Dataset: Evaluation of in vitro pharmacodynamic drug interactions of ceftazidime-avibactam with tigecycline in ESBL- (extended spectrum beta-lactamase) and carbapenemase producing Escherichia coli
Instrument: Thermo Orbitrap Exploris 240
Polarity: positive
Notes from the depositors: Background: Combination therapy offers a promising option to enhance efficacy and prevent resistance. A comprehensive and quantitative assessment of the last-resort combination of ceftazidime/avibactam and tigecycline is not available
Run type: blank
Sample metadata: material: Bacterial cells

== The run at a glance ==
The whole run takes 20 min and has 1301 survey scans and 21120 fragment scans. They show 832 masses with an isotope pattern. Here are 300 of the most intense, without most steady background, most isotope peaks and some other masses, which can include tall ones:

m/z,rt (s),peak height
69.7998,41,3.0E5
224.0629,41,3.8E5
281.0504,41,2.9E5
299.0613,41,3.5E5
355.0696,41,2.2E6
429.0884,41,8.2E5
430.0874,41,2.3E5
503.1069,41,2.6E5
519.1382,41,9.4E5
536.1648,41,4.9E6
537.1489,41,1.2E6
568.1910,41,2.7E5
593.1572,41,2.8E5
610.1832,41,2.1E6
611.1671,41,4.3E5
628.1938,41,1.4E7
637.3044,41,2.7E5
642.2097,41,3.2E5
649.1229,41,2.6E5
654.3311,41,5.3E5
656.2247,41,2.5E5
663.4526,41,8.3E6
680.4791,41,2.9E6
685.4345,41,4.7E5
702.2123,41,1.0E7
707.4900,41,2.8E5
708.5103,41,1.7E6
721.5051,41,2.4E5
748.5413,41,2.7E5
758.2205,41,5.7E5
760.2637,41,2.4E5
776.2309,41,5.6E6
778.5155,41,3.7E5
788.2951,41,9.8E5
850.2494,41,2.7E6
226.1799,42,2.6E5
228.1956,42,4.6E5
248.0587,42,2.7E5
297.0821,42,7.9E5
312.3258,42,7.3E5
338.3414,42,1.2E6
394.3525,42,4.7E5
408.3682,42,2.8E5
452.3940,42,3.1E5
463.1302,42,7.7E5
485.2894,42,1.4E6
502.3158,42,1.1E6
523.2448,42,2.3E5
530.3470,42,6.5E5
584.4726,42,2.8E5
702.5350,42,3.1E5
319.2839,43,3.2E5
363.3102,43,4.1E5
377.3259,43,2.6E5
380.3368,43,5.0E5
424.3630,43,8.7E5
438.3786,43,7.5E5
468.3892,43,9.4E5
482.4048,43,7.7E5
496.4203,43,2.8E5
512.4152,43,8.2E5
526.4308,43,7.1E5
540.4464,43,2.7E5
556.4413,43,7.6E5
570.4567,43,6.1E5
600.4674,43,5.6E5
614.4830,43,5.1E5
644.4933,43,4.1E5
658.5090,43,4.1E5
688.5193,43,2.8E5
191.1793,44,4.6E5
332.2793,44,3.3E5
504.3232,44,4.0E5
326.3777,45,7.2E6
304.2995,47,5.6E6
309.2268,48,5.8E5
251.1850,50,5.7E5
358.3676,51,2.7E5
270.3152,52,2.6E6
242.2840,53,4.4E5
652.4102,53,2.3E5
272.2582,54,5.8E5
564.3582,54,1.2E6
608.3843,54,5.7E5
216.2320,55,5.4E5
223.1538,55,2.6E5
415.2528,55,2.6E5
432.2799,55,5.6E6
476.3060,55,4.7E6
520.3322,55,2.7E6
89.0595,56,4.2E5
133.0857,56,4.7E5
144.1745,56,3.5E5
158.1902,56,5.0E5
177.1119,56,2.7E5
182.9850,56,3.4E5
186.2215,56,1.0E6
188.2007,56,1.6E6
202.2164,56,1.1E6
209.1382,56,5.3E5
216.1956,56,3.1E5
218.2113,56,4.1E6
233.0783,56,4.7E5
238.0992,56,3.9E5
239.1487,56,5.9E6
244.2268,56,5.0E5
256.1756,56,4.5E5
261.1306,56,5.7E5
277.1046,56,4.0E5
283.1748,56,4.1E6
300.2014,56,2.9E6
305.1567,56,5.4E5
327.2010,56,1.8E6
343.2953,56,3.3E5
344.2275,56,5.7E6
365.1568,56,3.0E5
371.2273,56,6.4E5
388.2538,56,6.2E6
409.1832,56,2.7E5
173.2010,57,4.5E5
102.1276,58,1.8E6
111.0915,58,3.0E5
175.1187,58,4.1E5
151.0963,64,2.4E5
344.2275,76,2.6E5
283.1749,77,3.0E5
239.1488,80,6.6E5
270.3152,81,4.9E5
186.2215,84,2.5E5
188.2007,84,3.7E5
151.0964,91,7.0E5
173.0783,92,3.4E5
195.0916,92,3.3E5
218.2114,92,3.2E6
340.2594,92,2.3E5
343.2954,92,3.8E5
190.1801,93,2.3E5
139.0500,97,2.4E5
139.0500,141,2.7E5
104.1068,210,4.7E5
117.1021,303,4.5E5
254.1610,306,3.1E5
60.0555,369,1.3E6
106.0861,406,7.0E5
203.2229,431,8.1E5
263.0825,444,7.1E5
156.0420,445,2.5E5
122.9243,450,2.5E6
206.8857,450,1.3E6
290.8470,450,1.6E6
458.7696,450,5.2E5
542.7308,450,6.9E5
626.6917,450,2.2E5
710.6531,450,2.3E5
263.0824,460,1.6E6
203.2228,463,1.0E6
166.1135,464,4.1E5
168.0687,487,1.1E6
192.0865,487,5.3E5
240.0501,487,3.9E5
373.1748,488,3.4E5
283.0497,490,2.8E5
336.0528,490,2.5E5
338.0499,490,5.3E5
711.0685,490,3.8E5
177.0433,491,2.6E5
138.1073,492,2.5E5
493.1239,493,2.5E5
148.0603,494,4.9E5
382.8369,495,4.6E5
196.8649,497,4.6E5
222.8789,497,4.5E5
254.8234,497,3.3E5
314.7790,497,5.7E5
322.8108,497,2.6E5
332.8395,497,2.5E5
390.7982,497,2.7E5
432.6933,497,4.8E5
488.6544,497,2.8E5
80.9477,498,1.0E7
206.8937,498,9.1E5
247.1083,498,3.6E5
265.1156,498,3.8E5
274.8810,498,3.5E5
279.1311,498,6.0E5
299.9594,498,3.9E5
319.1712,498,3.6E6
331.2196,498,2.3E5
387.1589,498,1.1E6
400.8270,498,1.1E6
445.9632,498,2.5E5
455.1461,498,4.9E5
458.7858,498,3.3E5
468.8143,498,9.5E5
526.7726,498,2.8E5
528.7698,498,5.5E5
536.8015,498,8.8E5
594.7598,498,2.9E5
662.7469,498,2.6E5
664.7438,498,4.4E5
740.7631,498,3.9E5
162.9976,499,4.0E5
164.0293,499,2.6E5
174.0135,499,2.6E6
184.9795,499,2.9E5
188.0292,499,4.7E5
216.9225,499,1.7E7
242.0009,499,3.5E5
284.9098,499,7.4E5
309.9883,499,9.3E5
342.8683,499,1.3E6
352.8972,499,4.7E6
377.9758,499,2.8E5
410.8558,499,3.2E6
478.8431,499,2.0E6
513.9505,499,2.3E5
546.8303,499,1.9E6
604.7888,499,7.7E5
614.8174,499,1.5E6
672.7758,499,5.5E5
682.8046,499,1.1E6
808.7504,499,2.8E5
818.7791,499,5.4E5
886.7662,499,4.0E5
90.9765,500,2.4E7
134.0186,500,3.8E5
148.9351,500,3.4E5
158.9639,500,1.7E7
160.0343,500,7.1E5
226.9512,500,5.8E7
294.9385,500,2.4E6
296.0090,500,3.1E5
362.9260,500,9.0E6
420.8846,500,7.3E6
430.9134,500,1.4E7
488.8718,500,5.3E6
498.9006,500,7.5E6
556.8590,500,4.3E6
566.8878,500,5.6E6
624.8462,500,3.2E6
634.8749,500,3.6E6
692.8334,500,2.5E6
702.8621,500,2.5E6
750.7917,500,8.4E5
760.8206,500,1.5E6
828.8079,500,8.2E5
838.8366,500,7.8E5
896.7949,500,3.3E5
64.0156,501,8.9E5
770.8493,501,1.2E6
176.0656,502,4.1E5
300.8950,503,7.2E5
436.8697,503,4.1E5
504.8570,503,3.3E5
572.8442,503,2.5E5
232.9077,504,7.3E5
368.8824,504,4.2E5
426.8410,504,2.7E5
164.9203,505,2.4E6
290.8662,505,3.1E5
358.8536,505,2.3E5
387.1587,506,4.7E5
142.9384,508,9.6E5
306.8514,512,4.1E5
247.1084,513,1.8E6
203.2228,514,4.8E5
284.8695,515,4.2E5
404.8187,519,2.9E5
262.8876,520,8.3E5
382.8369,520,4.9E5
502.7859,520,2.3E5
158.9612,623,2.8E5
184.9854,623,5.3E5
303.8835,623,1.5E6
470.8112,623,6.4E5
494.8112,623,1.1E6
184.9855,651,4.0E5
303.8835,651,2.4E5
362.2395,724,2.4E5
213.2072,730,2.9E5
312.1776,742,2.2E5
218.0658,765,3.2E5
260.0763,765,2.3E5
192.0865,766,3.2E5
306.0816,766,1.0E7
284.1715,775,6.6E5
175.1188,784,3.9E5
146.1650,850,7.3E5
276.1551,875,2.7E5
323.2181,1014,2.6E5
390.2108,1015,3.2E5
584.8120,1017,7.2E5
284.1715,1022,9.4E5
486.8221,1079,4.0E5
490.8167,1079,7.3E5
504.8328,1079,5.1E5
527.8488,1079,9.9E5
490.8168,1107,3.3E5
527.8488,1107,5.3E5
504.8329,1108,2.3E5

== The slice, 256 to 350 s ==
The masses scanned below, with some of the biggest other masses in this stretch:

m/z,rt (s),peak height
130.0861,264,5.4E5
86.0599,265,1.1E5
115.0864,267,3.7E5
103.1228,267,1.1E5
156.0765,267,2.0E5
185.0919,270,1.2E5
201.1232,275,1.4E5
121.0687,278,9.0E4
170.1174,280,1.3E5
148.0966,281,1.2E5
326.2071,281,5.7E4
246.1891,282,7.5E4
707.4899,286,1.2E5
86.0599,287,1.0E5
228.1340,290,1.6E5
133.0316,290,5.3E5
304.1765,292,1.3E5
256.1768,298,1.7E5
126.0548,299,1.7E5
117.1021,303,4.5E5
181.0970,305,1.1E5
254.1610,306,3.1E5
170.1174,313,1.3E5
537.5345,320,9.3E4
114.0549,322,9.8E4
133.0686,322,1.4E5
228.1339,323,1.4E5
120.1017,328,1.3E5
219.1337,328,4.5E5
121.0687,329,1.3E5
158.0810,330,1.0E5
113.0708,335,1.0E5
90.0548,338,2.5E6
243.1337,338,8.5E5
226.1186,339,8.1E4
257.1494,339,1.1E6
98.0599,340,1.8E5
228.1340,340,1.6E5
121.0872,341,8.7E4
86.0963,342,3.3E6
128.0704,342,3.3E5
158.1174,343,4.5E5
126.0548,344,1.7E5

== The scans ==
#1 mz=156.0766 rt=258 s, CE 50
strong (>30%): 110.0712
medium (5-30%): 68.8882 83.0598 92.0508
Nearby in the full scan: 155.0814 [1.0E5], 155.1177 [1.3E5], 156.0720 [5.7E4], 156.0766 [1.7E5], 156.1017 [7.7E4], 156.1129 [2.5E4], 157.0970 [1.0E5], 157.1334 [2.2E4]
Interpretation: Ion C6H10N3O2+, likely [M+H]+ of C6H9N3O2; structure open. Estimated probability 0.83.
Annotated peaks:
- 110.0712 C5H8N3+ (loss of CH2O2)
- 83.0598 C4H7N2+ (loss of C2H3NO2)
Candidates for C6H9N3O2 [M+H]+, with the chance of each:
- histidine, NC(Cc1c[nH]cn1)C(=O)O 0.32
- none of these 0.68

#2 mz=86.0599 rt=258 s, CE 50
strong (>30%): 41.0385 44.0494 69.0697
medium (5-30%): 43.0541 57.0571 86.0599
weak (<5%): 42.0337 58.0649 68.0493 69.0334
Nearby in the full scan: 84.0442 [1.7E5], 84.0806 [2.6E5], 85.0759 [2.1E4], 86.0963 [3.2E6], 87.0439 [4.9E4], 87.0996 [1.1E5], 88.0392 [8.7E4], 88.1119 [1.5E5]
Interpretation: Ion C4H8NO+, likely [M+H]+ of C4H7NO; structure open. Estimated probability 0.91.
Annotated peaks:
- 86.0599 precursor
- 44.0494 C2H6N+ (loss of C2H2O)
- 43.0541 C3H7+ (loss of HNCO)
- 42.0337 C2H4N+ (loss of C2H4O)
- 41.0385 C3H5+ (loss of CH3NO)
Candidates for C4H7NO [M+H]+, with the chance of each:
- pyrrolidin-3-one, O=C1CCNC1 0.10
- 2-methylazetidin-3-one, CC1NCC1=O 0.03
- none of these 0.87

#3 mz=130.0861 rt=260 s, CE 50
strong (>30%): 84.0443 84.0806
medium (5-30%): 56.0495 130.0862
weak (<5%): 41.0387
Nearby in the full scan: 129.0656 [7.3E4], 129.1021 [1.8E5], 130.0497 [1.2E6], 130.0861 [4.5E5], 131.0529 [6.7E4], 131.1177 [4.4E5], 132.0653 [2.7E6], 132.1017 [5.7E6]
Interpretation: Tentatively Pipecolic acid, O=C(O)C1CCCCN1 (C6H11NO2, [M+H]+). Estimated probability 0.69. The spectrum may be mixed.
Annotated peaks:
- 130.0862 precursor
- 84.0806 C5H10N+ (loss of CH2O2)
- 84.0443 C4H6NO+ (loss of C2H6O)
- 56.0495 C3H6N+ (loss of C3H6O2)
Candidates for C6H11NO2 [M+H]+, with the chance of each:
- Pipecolic acid, O=C(O)C1CCCCN1 0.69
- none of these 0.31

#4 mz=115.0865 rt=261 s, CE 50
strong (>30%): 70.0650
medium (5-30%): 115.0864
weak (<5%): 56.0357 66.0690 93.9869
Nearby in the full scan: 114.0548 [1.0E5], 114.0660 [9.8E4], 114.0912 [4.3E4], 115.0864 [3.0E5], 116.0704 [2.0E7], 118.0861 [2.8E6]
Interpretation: Ion C5H11N2O+, likely [M+H]+ of C5H10N2O; structure open. Estimated probability 0.73.
Annotated peaks:
- 115.0864 precursor
- 70.0650 C4H8N+ (loss of CH3NO)
Candidates for C5H10N2O [M+H]+, with the chance of each:
- prolinamide, NC(=O)C1CCCN1 0.25
- 3-aminopiperidin-2-one, NC1CCCNC1=O 0.04
- none of these 0.71

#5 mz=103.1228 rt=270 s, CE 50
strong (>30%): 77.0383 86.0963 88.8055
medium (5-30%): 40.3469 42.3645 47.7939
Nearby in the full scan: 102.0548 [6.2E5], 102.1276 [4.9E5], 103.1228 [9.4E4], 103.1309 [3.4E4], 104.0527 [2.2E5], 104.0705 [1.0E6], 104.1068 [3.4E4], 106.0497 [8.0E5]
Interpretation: Likely Cadaverine, NCCCCCN (C5H14N2, [M+H]+).

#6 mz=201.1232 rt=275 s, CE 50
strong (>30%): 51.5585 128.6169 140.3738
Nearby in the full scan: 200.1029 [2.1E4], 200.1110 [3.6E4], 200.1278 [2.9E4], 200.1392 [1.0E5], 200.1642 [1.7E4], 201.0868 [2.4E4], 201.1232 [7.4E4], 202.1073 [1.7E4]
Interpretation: Composition C9H17N2O3+; not identified further. A better scan would help confirm this. Much of the strong signal is not assigned to this ion.

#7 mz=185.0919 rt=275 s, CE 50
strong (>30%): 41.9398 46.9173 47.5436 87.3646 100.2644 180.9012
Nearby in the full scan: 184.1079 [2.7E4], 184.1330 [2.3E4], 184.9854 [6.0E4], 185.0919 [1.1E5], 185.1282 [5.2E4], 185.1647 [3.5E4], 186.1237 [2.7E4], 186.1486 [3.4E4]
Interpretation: Best ion formula, uncertain: C8H13N2O3+. A better scan would help confirm this. Much of the strong signal is not assigned to this ion. The spectrum may be mixed.

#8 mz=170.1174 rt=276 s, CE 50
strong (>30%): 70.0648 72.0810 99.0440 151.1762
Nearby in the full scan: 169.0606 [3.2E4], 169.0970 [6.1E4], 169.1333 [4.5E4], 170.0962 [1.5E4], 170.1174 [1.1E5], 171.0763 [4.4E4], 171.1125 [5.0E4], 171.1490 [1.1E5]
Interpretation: Ion C9H16NO2+, likely [M+H]+ of C9H15NO2; structure open. Estimated probability 0.77.
Annotated peaks:
- 99.0440 C5H7O2+ (loss of C4H9N)
- 72.0810 C4H10N+ (loss of C5H6O2)
- 70.0648 C4H8N+

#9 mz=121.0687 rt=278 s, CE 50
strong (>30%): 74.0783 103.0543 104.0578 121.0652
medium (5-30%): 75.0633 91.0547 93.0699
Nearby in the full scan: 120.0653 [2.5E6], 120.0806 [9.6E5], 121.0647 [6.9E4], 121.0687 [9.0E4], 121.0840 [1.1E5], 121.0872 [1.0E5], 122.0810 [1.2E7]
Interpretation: Composition C4H10NO3+; not identified further. The selected precursor is its M+1 isotope peak. The spectrum may be mixed.

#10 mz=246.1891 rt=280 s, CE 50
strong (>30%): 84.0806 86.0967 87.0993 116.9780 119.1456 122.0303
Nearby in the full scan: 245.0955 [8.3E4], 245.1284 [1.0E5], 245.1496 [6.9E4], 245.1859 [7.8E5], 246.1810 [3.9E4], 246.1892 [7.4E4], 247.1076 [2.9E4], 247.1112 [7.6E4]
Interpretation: Composition C12H25N2O3+; not identified further. The selected precursor is its M+1 isotope peak. The spectrum may be mixed.

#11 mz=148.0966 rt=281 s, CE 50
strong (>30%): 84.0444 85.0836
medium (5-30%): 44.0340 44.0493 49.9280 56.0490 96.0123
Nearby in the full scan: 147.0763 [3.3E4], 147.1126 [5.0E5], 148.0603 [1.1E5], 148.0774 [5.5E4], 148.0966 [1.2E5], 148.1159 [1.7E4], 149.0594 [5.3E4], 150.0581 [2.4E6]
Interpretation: Composition C6H14NO3+; not identified further. Estimated probability 1.00.
Annotated peaks:
- 84.0444 C4H6NO+
- 56.0490 C3H6N+ (loss of C3H8O3)
- 44.0493 C2H6N+

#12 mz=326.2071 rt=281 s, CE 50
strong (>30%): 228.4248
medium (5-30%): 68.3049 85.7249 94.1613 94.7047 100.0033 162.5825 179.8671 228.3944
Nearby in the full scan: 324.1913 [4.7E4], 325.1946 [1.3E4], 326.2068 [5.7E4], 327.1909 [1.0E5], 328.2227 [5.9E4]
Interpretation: Composition C16H28N3O4+; not identified further. A better scan would help confirm this. Much of the strong signal is not assigned to this ion.

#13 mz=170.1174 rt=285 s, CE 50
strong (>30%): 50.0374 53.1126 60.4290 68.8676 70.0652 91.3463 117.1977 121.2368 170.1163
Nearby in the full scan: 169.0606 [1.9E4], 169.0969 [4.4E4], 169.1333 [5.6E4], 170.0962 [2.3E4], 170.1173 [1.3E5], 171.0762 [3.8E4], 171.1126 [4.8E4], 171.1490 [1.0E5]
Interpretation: Composition C9H16NO2+; not identified further. A better scan would help confirm this. Much of the strong signal is not assigned to this ion.

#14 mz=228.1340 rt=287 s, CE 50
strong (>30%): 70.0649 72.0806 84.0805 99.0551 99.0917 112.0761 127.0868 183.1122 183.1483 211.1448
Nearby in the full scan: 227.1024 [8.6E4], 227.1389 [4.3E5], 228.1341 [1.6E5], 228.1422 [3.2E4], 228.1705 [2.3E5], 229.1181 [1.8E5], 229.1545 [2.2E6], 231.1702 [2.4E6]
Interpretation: Composition C10H18N3O3+; not identified further. This ion alone may not settle the call. Estimated probability 0.97.
Annotated peaks:
- 183.1122 C9H15N2O2+ (loss of CH3NO)
- 127.0868 C6H11N2O+
- 112.0761 C6H10NO+
- 99.0917 C5H11N2+
- 99.0551 C4H7N2O+
- 84.0805 C5H10N+
- 72.0806 C4H10N+
- 70.0649 C4H8N+

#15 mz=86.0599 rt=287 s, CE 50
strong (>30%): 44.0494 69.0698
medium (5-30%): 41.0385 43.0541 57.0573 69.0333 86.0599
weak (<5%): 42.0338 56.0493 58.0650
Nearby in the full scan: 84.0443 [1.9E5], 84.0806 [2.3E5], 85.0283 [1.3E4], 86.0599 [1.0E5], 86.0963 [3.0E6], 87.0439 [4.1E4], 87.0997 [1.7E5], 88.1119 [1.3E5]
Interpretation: Ion C4H8NO+, likely [M+H]+ of C4H7NO; structure open. Estimated probability 0.90.
Annotated peaks:
- 86.0599 precursor
- 69.0333 C4H5O+ (loss of NH3)
- 58.0650 C3H8N+ (loss of CO)
- 44.0494 C2H6N+ (loss of C2H2O)
- 43.0541 C3H7+ (loss of HNCO)
- 42.0338 C2H4N+ (loss of C2H4O)
- 41.0385 C3H5+ (loss of CH3NO)
Candidates for C4H7NO [M+H]+, with the chance of each:
- pyrrolidin-3-one, O=C1CCNC1 0.10
- 2-methylazetidin-3-one, CC1NCC1=O 0.03
- none of these 0.87

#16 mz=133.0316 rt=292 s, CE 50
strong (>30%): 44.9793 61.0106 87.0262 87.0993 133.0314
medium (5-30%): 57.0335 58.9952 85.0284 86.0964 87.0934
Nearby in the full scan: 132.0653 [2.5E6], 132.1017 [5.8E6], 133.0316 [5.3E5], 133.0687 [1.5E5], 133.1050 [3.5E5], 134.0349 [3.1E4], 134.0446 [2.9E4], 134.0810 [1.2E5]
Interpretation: Formula only (level 4): ion C5H9O2S+; adduct uncertain.
Annotated peaks:
- 133.0314 precursor
- 87.0262 C4H7S+ (loss of CH2O2)
- 85.0284 C4H5O2+ (loss of CH4S)
- 61.0106 C2H5S+ (loss of C3H4O2)
- 58.9952 C2H3S+ (loss of C3H6O2)
- 57.0335 C3H5O+ (loss of C2H4OS)
- 44.9793 CHS+ (loss of C4H8O2)

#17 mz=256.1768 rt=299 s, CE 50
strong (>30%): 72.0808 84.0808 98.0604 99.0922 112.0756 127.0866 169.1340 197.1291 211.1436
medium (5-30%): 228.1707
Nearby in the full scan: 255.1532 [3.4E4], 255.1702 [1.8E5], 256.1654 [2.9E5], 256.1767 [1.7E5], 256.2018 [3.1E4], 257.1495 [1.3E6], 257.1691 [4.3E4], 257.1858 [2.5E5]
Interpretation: Ion C11H22N5O2+, likely [M+H]+ of C11H21N5O2; structure open. Estimated probability 0.92. Class: Carboxylic acids and derivatives. A better scan would help confirm this. The spectrum may be mixed.
Annotated peaks:
- 197.1291 C10H17N2O2+ (loss of CH5N3)
- 169.1340 C9H17N2O+ (loss of C2H5N3O)
- 127.0866 C6H11N2O+
- 112.0756 C6H10NO+
- 99.0922 C5H11N2+
- 98.0604 C5H8NO+
- 84.0808 C5H10N+
- 72.0808 C4H10N+
Candidates for C11H21N5O2 [M+H]+, with the chance of each:
- CC(C)C1NC(=O)C(CCCNC(=N)N)NC1=O (in silico) 0.18
- none of these 0.82

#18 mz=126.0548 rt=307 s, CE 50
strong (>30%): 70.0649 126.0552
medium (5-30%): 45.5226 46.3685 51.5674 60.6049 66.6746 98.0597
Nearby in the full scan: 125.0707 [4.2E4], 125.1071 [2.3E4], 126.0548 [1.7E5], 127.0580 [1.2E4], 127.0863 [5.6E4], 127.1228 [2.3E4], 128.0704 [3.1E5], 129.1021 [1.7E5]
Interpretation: Composition C6H8NO2+; not identified further.

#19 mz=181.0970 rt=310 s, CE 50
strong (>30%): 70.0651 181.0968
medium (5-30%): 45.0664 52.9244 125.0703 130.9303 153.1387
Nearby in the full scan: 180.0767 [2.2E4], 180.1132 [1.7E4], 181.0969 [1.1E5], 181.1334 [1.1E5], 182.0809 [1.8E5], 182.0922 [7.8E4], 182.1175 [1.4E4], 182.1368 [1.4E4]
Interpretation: Composition C9H13N2O2+; not identified further. A better scan would help confirm this. Estimated probability 0.98. The spectrum may be mixed.
Annotated peaks:
- 181.0968 precursor
- 125.0703 C6H9N2O+ (loss of C3H4O)
- 70.0651 C4H8N+

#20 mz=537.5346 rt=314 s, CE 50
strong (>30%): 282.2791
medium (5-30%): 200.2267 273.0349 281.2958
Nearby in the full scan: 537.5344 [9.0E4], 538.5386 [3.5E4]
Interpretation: Composition C34H69N2O2+; not identified further. Estimated probability 1.00.
Annotated peaks:
- 282.2791 C18H36NO+
- 281.2958 C18H37N2+

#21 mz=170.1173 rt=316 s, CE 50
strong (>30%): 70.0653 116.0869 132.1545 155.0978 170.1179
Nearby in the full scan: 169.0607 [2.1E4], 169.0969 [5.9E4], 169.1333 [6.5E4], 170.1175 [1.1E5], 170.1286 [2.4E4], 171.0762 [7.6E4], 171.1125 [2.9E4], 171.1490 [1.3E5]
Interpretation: Composition C9H16NO2+; not identified further.

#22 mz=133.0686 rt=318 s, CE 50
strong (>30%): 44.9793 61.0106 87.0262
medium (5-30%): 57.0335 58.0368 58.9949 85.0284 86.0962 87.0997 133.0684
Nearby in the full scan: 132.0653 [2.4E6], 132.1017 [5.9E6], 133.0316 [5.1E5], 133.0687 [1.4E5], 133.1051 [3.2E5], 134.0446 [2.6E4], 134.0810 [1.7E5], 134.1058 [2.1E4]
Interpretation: Composition C5H10NO3+; not identified further. The selected precursor is its M+1 isotope peak. The spectrum may be mixed.

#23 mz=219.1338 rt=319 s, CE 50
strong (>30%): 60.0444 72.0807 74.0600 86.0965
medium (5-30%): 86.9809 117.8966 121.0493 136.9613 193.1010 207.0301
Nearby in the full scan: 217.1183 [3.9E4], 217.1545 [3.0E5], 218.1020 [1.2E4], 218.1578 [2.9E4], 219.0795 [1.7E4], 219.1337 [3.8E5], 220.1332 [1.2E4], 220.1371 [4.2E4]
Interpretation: Composition C9H19N2O4+; not identified further. Estimated probability 1.00. Class: Carboxylic acids and derivatives.
Annotated peaks:
- 121.0493 C4H9O4+ (loss of C5H10N2)
- 86.0965 C5H12N+
- 74.0600 C3H8NO+
- 72.0807 C4H10N+
- 60.0444 C2H6NO+

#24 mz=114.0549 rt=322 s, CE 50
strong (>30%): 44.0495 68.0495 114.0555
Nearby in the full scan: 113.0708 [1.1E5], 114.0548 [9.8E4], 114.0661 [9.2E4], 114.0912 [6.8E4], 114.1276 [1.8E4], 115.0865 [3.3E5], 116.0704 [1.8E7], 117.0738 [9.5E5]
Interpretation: Ion C5H8NO2+, likely [M+H]+ of C5H7NO2; structure open. Estimated probability 0.85. The spectrum may be mixed.
Annotated peaks:
- 114.0555 precursor
- 68.0495 C4H6N+ (loss of CH2O2)
- 44.0495 C2H6N+ (loss of C3H2O2)
Candidates for C5H7NO2 [M+H]+, with the chance of each:
- 1-Pyrroline-5-carboxylic acid, O=C(O)C1CCC=N1 0.11
- Propargylglycine, C#CCC(N)C(=O)O 0.05
- Acetic acid, 2-(prop-2-ynylamino)-, C#CCNCC(=O)O 0.05
- none of these 0.79

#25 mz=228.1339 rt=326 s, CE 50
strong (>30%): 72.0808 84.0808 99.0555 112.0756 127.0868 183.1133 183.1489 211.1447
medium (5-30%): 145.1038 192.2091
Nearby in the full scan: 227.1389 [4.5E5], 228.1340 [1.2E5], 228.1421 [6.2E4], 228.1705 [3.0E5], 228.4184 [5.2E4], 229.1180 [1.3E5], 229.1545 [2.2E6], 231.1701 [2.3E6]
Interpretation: Composition C10H18N3O3+; not identified further. This ion alone may not settle the call. Estimated probability 0.97. The spectrum may be mixed.
Annotated peaks:
- 183.1133 C9H15N2O2+ (loss of CH3NO)
- 127.0868 C6H11N2O+
- 112.0756 C6H10NO+
- 99.0555 C4H7N2O+
- 84.0808 C5H10N+
- 72.0808 C4H10N+

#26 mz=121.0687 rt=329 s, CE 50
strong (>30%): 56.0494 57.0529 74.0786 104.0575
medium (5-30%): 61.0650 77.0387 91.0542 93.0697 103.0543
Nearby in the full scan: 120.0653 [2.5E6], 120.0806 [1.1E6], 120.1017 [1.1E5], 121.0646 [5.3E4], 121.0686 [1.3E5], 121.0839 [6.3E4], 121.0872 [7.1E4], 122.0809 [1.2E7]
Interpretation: Composition C4H10NO3+; not identified further. The selected precursor is its M+1 isotope peak. The spectrum may be mixed.

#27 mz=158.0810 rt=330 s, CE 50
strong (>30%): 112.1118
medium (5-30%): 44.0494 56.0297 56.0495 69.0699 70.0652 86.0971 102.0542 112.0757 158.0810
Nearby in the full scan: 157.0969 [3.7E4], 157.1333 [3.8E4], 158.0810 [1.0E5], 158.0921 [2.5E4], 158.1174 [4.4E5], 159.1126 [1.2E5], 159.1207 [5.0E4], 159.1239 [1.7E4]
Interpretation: Ion C7H12NO3+, likely [M+H]+ of C7H11NO3; structure open. The spectrum may be mixed.

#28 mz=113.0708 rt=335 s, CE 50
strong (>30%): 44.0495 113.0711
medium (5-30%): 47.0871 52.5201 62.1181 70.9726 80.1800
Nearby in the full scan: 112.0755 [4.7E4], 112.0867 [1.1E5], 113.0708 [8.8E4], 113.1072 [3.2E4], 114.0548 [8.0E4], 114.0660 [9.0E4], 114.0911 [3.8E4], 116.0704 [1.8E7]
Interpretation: Composition C5H9N2O+; not identified further. A better scan would help confirm this.

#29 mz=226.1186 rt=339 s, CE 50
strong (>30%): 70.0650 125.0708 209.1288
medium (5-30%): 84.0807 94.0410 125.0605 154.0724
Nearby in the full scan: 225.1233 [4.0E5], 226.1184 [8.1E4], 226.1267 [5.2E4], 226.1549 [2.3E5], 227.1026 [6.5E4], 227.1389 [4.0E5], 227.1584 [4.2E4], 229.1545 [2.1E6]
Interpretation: Composition C10H16N3O3+; not identified further. This ion alone may not settle the call. Estimated probability 0.97. The spectrum may be mixed.
Annotated peaks:
- 125.0708 C6H9N2O+
- 125.0605 C7H9O2+
- 94.0410 C6H6O+•
- 84.0807 C5H10N+
- 70.0650 C4H8N+

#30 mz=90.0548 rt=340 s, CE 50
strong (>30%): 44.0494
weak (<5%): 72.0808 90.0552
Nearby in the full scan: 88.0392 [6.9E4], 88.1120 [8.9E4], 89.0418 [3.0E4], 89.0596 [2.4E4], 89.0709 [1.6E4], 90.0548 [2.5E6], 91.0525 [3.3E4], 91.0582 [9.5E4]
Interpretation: Ion C3H8NO2+, likely [M+H]+ of C3H7NO2; structure open. Estimated probability 1.00.
Annotated peaks:
- 90.0552 precursor
- 44.0494 C2H6N+ (loss of CH2O2)
Candidates for C3H7NO2 [M+H]+, with the chance of each:
- Alanine, CC(N)C(=O)O 0.28
- Sarcosine, CNCC(=O)O 0.15
- none of these 0.57

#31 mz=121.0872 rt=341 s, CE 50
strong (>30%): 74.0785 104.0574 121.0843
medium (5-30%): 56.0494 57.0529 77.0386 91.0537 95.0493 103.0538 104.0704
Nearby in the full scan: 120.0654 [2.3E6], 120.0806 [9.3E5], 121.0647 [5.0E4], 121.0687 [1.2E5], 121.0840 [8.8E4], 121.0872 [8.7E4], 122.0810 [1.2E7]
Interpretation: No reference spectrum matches. Formula: undetermined. Low-mass fragments fit 91.0537 C7H7+, 77.0386 C6H5+, 56.0494 C3H6N+. Often a marker: 91.0537 (benzyl or tropylium); isomers are possible. The spectrum may be mixed.

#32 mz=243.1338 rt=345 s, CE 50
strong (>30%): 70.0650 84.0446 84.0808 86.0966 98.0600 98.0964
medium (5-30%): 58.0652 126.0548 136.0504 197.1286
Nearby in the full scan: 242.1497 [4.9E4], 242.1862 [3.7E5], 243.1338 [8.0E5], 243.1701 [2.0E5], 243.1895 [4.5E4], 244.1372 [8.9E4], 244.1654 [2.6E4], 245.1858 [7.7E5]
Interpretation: Composition C11H19N2O4+; not identified further. Estimated probability 0.99.
Annotated peaks:
- 197.1286 C10H17N2O2+ (loss of CH2O2)
- 126.0548 C6H8NO2+
- 98.0964 C6H12N+
- 98.0600 C5H8NO+
- 86.0966 C5H12N+
- 84.0808 C5H10N+
- 84.0446 C4H6NO+
- 70.0650 C4H8N+
- 58.0652 C3H8N+

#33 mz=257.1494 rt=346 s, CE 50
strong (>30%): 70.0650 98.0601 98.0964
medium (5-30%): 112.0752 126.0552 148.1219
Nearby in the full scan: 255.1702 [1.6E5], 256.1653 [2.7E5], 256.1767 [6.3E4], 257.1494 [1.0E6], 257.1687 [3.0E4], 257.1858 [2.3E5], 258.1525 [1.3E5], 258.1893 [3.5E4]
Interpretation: Ion C12H21N2O4+, likely [M+H]+ of C12H20N2O4; structure open. Estimated probability 0.75. Class: Carboxylic acids and derivatives.
Annotated peaks:
- 126.0552 C6H8NO2+
- 112.0752 C6H10NO+
- 98.0964 C6H12N+
- 98.0601 C5H8NO+
- 70.0650 C4H8N+
Candidates for C12H20N2O4 [M+H]+, with the chance of each:
- CCC(C)C(NC(=O)CN1CCCC1=O)C(=O)O 0.10
- CC(C)CC(NC(=O)C1CCCN1C=O)C(=O)O (in silico) 0.06
- CCC(C)C(NC(=O)C1CCCN1C=O)C(=O)O (in silico) 0.05
- CC(C)CC(NC(=O)CN1CCCC1=O)C(=O)O 0.03
- none of these 0.76

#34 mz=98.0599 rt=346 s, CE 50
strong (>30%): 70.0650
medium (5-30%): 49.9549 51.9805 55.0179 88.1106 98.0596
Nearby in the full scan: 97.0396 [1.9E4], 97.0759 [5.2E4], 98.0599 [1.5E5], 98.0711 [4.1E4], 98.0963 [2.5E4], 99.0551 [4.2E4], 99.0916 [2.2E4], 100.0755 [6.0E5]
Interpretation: Composition C5H8NO+; not identified further. Estimated probability 1.00.
Annotated peaks:
- 98.0596 precursor
- 70.0650 C4H8N+ (loss of CO)
- 55.0179 C3H3O+ (loss of C2H5N)
Candidates for C5H9NO2 [M+H-H2O]+, with the chance of each:
- Proline, O=C(O)C1CCCN1 0.22
- none of these 0.78

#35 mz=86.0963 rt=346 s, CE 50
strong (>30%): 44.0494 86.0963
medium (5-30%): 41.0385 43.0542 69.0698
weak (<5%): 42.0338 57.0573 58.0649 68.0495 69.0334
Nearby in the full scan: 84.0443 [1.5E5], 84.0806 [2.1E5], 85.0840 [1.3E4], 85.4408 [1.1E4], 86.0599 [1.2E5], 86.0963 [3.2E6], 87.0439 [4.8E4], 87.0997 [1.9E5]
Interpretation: Composition C5H12N+; not identified further. May be an in-source fragment. Estimated probability 1.00.
Annotated peaks:
- 86.0963 precursor
- 69.0698 C5H9+ (loss of NH3)
- 58.0649 C3H8N+ (loss of C2H4)
- 44.0494 C2H6N+ (loss of C3H6)
- 43.0542 C3H7+ (loss of C2H5N)
- 42.0338 C2H4N+ (loss of C3H8)
- 41.0385 C3H5+ (loss of C2H7N)

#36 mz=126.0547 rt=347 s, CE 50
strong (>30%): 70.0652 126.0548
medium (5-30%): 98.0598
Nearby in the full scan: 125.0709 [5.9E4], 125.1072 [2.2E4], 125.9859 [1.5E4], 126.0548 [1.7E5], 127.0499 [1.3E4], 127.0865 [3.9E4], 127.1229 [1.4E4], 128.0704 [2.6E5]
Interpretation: Composition C6H8NO2+; not identified further. Estimated probability 1.00.
Annotated peaks:
- 126.0548 precursor
- 98.0598 C5H8NO+ (loss of CO)
- 70.0652 C4H8N+ (loss of C2O2)

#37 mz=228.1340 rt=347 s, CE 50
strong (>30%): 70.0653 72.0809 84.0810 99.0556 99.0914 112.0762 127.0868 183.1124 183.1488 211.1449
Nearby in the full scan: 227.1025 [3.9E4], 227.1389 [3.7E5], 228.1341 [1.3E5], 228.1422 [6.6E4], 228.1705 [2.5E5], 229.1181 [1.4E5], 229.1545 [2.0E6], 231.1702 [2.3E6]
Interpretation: Composition C10H18N3O3+; not identified further. This ion alone may not settle the call. Estimated probability 0.98.
Annotated peaks:
- 183.1124 C9H15N2O2+ (loss of CH3NO)
- 127.0868 C6H11N2O+
- 112.0762 C6H10NO+
- 99.0914 C5H11N2+
- 99.0556 C4H7N2O+
- 84.0810 C5H10N+
- 72.0809 C4H10N+
- 70.0653 C4H8N+

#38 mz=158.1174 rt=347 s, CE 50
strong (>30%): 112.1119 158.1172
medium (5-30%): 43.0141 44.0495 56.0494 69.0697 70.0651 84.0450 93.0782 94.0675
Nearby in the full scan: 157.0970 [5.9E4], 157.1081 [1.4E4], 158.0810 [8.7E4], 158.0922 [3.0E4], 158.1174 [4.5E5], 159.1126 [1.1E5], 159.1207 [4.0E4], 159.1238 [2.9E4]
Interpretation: Ion C8H16NO2+, likely [M+H]+ of C8H15NO2; structure open. Estimated probability 0.84.
Annotated peaks:
- 158.1172 precursor
- 112.1119 C7H14N+ (loss of CH2O2)
- 84.0450 C4H6NO+ (loss of C4H10O)
- 70.0651 C4H8N+ (loss of C4H8O2)
- 69.0697 C5H9+ (loss of C3H7NO2)
- 56.0494 C3H6N+
- 44.0495 C2H6N+
Candidates for C8H15NO2 [M+H]+, with the chance of each:
- 2-(ethenylamino)-4-methylpentanoic acid, C=CNC(CC(C)C)C(=O)O 0.15
- 2-methyl-4-(2-methylpropyl)-1,3-oxazolidin-5-one, CC(C)CC1NC(C)OC1=O 0.09
- 2-(pentylideneamino)propanoic acid, CCCCC=NC(C)C(=O)O 0.06
- C=CNC(C(=O)O)C(C)CC (in silico) 0.05
- none of these 0.65

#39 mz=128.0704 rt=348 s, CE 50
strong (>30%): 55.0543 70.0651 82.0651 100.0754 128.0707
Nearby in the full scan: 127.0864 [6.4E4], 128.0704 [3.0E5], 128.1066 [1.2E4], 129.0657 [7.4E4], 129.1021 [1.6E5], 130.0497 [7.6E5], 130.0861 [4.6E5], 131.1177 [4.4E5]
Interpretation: Composition C6H10NO2+; not identified further. Estimated probability 0.99.
Annotated peaks:
- 128.0707 precursor
- 100.0754 C5H10NO+ (loss of CO)
- 82.0651 C5H8N+ (loss of CH2O2)
- 70.0651 C4H8N+ (loss of C2H2O2)
- 55.0543 C4H7+ (loss of C2H3NO2)
Candidates for C6H9NO2 [M+H]+, with the chance of each:
- 5,6,7,7a-tetrahydro-3H-pyrrolo[1,2-c][1,3]oxazol-1-one, O=C1OCN2CCCC12 0.21
- none of these 0.79

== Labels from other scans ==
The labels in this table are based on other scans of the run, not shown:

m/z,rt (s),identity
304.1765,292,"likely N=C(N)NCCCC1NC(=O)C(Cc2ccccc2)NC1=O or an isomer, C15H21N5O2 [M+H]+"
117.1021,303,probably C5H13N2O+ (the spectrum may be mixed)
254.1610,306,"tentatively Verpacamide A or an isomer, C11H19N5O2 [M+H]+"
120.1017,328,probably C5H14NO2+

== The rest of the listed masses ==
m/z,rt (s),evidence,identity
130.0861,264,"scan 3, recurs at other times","tentatively Pipecolic acid, C6H11NO2 [M+H]+ (the spectrum may be mixed) (perhaps background, or a peak's tail)"
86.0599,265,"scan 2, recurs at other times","probably C4H7NO [M+H]+ (perhaps background, or a peak's tail)"
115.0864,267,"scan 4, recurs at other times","probably C5H10N2O [M+H]+ (perhaps background, or a peak's tail)"
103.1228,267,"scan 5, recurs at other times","likely Cadaverine, C5H14N2 [M+H]+ (perhaps background, or a peak's tail)"
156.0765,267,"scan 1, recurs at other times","probably C6H9N3O2 [M+H]+ (perhaps background, or a peak's tail)"
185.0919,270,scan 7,tentatively C8H13N2O3+ (the spectrum may be mixed)
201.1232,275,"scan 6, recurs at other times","probably C9H17N2O3+ (the spectrum may be mixed) (perhaps background, or a peak's tail)"
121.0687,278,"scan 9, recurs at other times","perhaps an isotope peak of C4H10NO3+ (perhaps background, or a peak's tail)"
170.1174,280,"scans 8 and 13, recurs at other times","probably C9H15NO2 [M+H]+ (perhaps background, or a peak's tail)"
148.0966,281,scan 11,C6H14NO3+
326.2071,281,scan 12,probably C16H28N3O4+ (the spectrum may be mixed)
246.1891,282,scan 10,perhaps an isotope peak of C12H25N2O3+
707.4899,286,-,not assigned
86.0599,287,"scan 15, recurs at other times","probably C4H7NO [M+H]+ (perhaps background, or a peak's tail)"
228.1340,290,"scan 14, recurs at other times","probably C10H18N3O3+ (perhaps background, or a peak's tail)"
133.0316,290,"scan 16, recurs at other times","C5H9O2S+ (perhaps background, or a peak's tail)"
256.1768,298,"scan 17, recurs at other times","probably C11H21N5O2 [M+H]+ (the spectrum may be mixed) (perhaps background, or a peak's tail)"
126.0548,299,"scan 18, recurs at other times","probably C6H8NO2+ (perhaps background, or a peak's tail)"
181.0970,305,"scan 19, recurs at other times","probably C9H13N2O2+ (the spectrum may be mixed) (perhaps background, or a peak's tail)"
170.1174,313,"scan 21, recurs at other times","probably C9H16NO2+ (perhaps background, or a peak's tail)"
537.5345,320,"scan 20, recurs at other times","C34H69N2O2+ (perhaps background, or a peak's tail)"
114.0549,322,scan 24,probably C5H7NO2 [M+H]+ (the spectrum may be mixed)
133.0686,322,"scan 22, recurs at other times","perhaps an isotope peak of C5H10NO3+ (perhaps background, or a peak's tail)"
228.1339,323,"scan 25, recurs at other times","probably C10H18N3O3+ (the spectrum may be mixed) (perhaps background, or a peak's tail)"
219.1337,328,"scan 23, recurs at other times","C9H19N2O4+ (perhaps background, or a peak's tail)"
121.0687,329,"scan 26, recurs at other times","perhaps an isotope peak of C4H10NO3+ (perhaps background, or a peak's tail)"
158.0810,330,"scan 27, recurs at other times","probably C7H11NO3 [M+H]+ (the spectrum may be mixed) (perhaps background, or a peak's tail)"
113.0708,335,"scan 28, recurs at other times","probably C5H9N2O+ (perhaps background, or a peak's tail)"
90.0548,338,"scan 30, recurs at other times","probably C3H7NO2 [M+H]+ (perhaps background, or a peak's tail)"
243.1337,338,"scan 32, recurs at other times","C11H19N2O4+ (perhaps background, or a peak's tail)"
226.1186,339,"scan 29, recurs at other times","probably C10H16N3O3+ (the spectrum may be mixed) (perhaps background, or a peak's tail)"
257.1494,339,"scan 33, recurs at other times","probably C12H20N2O4 [M+H]+ (perhaps background, or a peak's tail)"
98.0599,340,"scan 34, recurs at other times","C5H8NO+ (perhaps background, or a peak's tail)"
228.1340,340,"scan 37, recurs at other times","probably C10H18N3O3+ (perhaps background, or a peak's tail)"
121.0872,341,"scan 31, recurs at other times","not assigned (perhaps background, or a peak's tail)"
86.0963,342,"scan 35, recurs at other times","C5H12N+ (perhaps background, or a peak's tail)"
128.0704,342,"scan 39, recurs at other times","C6H10NO2+ (perhaps background, or a peak's tail)"
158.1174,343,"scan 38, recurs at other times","probably C8H15NO2 [M+H]+ (perhaps background, or a peak's tail)"
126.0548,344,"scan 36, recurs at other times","C6H8NO2+ (perhaps background, or a peak's tail)"